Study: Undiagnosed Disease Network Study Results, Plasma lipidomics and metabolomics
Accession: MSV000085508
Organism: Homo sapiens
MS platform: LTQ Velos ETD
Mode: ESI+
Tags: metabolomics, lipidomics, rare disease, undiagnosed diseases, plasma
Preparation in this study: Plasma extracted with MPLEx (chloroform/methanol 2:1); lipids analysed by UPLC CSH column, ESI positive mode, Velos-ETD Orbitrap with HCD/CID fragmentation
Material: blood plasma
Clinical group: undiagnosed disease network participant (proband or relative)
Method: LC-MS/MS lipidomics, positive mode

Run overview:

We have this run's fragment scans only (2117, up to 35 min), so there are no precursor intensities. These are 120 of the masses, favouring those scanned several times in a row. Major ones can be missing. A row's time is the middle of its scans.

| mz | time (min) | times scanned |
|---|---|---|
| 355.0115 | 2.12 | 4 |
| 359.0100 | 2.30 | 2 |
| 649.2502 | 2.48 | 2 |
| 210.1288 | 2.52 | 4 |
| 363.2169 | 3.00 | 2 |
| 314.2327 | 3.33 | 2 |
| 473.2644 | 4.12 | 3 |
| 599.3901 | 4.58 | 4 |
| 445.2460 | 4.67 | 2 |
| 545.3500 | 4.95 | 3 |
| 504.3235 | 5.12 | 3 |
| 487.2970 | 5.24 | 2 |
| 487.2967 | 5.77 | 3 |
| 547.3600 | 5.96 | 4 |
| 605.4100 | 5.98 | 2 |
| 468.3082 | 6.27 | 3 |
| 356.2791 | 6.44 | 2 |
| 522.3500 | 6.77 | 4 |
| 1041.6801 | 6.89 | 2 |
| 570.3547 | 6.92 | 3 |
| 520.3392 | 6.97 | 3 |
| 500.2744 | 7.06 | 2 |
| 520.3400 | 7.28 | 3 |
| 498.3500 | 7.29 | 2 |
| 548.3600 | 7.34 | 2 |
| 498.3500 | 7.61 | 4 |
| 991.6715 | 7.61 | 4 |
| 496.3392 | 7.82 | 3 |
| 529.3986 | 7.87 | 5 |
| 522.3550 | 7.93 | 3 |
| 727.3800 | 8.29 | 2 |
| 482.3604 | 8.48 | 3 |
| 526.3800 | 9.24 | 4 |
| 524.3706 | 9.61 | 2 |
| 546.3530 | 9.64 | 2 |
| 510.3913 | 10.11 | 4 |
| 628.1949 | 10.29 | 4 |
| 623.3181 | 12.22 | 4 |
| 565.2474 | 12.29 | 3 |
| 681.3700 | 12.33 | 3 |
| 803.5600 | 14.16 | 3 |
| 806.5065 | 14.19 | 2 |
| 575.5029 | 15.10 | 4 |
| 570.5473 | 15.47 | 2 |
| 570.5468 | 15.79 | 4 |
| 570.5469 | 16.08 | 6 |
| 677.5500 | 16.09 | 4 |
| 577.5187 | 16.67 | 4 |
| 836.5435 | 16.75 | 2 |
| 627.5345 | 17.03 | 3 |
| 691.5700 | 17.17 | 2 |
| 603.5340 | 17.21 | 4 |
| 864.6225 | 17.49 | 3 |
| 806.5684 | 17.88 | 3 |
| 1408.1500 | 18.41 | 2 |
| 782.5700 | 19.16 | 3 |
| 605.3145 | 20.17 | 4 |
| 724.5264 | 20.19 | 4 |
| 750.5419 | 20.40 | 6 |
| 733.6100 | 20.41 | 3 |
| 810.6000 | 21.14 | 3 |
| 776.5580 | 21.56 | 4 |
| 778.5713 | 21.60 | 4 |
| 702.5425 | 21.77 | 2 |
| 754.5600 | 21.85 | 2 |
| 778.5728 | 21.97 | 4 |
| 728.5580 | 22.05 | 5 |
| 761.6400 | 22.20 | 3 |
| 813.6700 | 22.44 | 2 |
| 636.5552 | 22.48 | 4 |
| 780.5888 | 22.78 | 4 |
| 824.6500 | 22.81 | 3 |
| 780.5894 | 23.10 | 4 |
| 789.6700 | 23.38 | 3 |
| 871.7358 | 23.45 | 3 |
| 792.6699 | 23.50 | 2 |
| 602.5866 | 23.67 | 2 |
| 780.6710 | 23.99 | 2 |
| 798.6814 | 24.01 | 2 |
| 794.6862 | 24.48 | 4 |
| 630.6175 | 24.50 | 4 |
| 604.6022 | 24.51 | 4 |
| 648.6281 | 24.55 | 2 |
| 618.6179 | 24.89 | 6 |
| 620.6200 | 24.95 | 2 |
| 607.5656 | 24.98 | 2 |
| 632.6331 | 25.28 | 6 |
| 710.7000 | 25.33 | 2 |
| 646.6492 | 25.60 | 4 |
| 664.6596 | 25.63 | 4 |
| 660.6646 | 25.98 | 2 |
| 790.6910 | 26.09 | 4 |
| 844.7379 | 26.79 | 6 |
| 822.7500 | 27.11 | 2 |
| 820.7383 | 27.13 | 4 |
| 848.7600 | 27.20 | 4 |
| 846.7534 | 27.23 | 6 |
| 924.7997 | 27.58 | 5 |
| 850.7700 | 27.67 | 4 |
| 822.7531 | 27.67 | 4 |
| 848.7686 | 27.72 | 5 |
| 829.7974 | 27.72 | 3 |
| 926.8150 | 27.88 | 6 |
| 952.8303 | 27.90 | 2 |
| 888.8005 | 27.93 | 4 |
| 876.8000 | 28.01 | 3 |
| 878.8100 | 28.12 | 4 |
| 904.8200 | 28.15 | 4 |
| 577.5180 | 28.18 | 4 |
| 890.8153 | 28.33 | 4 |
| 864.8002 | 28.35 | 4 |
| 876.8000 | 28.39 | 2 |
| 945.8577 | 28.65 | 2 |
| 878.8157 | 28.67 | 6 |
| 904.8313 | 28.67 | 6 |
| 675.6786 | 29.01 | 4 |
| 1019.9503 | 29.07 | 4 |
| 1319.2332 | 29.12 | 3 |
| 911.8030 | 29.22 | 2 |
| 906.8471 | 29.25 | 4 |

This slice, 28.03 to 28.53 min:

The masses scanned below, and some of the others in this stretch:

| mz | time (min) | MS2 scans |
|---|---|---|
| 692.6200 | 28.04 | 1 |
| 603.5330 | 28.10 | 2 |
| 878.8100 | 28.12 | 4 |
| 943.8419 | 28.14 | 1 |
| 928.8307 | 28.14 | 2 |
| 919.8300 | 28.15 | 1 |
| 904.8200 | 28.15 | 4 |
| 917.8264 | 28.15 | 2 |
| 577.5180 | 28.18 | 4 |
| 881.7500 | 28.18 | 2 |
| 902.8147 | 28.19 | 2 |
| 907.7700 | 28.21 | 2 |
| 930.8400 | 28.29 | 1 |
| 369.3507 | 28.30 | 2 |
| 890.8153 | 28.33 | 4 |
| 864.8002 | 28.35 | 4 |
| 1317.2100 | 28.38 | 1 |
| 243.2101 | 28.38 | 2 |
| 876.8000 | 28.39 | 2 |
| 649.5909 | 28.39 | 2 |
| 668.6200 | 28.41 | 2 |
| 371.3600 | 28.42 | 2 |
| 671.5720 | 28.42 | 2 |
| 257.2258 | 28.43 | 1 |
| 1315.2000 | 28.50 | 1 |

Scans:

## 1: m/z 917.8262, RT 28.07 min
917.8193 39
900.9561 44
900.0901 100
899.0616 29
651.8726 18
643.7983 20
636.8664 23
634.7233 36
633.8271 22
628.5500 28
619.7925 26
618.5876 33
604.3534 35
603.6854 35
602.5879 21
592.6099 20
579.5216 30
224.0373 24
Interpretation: Ion formula probably C57H109N2O6+. A better scan would help confirm this.

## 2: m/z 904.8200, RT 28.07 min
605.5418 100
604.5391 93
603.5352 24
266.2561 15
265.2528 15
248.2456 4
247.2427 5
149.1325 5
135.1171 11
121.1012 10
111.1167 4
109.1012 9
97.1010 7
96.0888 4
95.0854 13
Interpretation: Ion formula probably C57H108NO6+. The selected precursor is its M+2 isotope peak.

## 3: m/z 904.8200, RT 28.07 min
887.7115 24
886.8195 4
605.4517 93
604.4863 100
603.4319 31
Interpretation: Ion formula probably C57H108NO6+. The selected precursor is its M+2 isotope peak.

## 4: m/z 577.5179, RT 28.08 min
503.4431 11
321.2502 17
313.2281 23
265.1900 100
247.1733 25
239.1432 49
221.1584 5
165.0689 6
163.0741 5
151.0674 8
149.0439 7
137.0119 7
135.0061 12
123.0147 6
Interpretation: Composition C37H69O4+; not identified further. A better scan would help confirm this. Much of the strong signal is not assigned to this ion.

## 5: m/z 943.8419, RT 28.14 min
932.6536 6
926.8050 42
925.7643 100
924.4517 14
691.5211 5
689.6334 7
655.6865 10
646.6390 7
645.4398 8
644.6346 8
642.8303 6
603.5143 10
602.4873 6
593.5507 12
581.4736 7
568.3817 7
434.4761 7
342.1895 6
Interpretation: Ion formula probably C59H111N2O6+. Another ion of the same compound would help confirm this.

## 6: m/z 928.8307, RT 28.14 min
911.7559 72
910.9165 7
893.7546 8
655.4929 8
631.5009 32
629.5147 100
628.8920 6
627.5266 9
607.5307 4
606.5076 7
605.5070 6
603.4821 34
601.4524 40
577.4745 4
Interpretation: Likely formula C59H106O6 ([M+NH4]+, ion C59H110NO6+). Much of the strong signal is not assigned to this ion.

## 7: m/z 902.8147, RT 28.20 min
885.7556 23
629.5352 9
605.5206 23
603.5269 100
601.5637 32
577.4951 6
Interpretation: Ion formula probably C57H108NO6+. A better scan would help confirm this.

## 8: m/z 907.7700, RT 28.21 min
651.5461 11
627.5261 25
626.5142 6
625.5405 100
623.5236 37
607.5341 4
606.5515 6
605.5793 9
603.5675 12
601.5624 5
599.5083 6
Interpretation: Ion formula probably C57H104NaO6+.
Peaks:
  603.5675 = C38H76NaO3+

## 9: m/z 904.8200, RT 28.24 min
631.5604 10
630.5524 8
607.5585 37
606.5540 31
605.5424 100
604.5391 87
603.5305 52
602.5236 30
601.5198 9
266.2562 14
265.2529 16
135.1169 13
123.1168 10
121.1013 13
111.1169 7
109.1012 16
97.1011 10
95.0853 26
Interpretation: Composition C57H108NO6+; not identified further. The selected precursor is its M+2 isotope peak.

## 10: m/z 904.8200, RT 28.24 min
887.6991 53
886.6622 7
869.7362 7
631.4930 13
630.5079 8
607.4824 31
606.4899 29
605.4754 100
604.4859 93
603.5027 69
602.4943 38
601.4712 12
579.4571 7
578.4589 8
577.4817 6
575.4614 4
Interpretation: Ion formula probably C57H108NO6+. The selected precursor is its M+2 isotope peak.

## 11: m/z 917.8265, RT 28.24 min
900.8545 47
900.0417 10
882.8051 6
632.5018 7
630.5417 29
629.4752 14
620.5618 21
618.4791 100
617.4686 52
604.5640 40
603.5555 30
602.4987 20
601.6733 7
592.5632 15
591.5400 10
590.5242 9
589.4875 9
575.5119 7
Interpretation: Ion formula probably C57H109N2O6+. Another ion of the same compound would help confirm this. Much of the strong signal is not assigned to this ion.

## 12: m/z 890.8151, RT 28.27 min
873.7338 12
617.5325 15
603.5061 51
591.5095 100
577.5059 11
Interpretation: Composition C56H108NO6+; not identified further. Much of the strong signal is not assigned to this ion.

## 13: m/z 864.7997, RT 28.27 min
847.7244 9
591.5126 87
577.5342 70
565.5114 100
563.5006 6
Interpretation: Composition C54H106NO6+; not identified further. A better scan would help confirm this. Much of the strong signal is not assigned to this ion.

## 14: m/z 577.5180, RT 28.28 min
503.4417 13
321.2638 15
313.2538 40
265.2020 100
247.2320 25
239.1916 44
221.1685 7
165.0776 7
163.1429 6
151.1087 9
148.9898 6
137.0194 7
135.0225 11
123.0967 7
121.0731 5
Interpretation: Composition C37H69O4+; not identified further. A better scan would help confirm this. Much of the strong signal is not assigned to this ion.

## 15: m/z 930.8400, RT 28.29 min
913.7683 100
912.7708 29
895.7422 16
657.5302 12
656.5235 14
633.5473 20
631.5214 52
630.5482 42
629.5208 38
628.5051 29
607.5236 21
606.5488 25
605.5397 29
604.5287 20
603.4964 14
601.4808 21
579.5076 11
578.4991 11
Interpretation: Composition C59H110NO6+; not identified further. The selected precursor is its M+2 isotope peak.

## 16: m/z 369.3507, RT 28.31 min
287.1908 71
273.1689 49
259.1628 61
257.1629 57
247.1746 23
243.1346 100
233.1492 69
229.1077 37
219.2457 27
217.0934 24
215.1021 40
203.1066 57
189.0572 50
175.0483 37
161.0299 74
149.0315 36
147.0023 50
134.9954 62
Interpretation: Composition C27H45+; not identified further. A better scan would help confirm this. Much of the strong signal is not assigned to this ion.

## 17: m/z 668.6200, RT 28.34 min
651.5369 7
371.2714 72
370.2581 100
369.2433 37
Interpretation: Ion formula probably C41H82NO5+. A better scan would help confirm this. Much of the strong signal is not assigned to this ion.

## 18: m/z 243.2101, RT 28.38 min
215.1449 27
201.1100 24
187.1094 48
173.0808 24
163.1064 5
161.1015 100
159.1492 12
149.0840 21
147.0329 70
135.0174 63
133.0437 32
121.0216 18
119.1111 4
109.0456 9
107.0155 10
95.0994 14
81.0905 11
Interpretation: Composition C18H27+; not identified further. A better scan would help confirm this. Much of the strong signal is not assigned to this ion.

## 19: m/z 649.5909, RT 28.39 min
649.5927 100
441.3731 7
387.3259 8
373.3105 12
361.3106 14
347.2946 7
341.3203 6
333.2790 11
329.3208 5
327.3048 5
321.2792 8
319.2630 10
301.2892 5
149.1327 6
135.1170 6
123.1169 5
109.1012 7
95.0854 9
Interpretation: Ion formula probably C45H77O2+.
Peaks:
  95.0854 = C7H11+
  109.1012 = C8H13+
  123.1169 = C9H15+
  135.1170 = C10H15+
  149.1327 = C11H17+
  301.2892 = C22H37+
  319.2630 = C21H35O2+
  321.2792 = C21H37O2+
  327.3048 = C24H39+
  329.3208 = C24H41+
  333.2790 = C22H37O2+
  341.3203 = C25H41+
  347.2946 = C23H39O2+
  361.3106 = C24H41O2+
  373.3105 = C25H41O2+
  387.3259 = C26H43O2+
  441.3731 = C30H49O2+
  649.5927 = precursor

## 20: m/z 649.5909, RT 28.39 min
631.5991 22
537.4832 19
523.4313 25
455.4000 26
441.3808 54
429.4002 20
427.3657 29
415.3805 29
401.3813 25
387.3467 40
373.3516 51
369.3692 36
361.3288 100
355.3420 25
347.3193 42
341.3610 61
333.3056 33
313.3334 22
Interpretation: Ion formula probably C45H77O2+. A better scan would help confirm this. Much of the strong signal is not assigned to this ion.

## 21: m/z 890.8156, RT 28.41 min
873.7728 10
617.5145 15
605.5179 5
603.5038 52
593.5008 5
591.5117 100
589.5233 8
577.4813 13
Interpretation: Composition C56H108NO6+; not identified further. A better scan would help confirm this. Much of the strong signal is not assigned to this ion.

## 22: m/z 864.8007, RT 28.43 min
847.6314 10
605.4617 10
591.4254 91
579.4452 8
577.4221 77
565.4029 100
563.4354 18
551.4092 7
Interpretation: Ion formula probably C54H106NO6+. A better scan would help confirm this. Much of the strong signal is not assigned to this ion.

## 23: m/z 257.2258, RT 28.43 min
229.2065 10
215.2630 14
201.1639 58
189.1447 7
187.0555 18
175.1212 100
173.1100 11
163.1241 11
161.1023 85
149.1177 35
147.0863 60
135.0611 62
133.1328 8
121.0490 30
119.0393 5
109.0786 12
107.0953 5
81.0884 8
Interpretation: Composition C19H29+; not identified further. A better scan would help confirm this. Much of the strong signal is not assigned to this ion.

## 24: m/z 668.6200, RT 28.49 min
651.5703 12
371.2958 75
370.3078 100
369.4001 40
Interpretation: Ion formula probably C41H82NO5+. A better scan would help confirm this.

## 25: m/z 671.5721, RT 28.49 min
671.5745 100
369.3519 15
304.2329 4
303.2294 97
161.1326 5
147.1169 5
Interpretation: [M+Na]+ of C45H76O2. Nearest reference: CE 18:2; the fit is partial. Double-bond position and branching are not determined. (cholesteryl ester).
Peaks:
  161.1326 = C12H17+
  303.2294 = C18H32NaO2+
  369.3519 = C27H45+
  671.5745 = precursor

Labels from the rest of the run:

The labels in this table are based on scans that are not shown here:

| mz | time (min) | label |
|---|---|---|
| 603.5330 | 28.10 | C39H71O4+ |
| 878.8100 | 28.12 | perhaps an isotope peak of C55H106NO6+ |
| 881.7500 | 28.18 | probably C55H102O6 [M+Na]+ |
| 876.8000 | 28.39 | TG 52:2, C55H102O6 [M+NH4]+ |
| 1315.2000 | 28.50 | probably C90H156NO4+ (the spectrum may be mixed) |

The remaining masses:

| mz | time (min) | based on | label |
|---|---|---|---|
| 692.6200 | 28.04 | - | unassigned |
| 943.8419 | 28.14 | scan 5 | tentatively C59H111N2O6+ |
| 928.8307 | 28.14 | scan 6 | probably C59H106O6 [M+NH4]+ (the spectrum may be mixed) |
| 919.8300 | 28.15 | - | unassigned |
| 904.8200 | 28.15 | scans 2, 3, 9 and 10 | perhaps an isotope peak of C57H108NO6+ |
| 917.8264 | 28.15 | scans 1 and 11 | tentatively C57H109N2O6+ |
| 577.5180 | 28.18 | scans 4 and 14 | probably C37H69O4+ (the spectrum may be mixed) |
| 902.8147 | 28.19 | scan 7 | tentatively C57H108NO6+ |
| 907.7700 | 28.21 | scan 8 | tentatively C57H104NaO6+ |
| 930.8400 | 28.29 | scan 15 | perhaps an isotope peak of C59H110NO6+ |
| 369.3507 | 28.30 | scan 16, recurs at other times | probably C27H45+ (the spectrum may be mixed) (perhaps background, or a peak's tail) |
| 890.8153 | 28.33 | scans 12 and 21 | probably C56H108NO6+ (the spectrum may be mixed) |
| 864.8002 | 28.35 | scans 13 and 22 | probably C54H106NO6+ (the spectrum may be mixed) |
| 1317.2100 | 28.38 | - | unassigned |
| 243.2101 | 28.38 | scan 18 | probably C18H27+ (the spectrum may be mixed) |
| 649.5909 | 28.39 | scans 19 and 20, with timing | probably [M+H]+ of the molecule that gives 671.5720 (tentatively CE 18:2 or an isomer) |
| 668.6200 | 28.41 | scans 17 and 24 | tentatively C41H82NO5+ (the spectrum may be mixed) |
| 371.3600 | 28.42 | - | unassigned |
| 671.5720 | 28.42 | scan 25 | tentatively CE 18:2 or an isomer, C45H76O2 [M+Na]+ |
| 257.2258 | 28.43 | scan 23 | probably C19H29+ (the spectrum may be mixed) |

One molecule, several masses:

- At 28.42 min, 2 masses probably come from one molecule, tentatively CE 18:2 or an isomer (C45H76O2): 671.5720 [M+Na]+ and 649.5909 [M+H]+.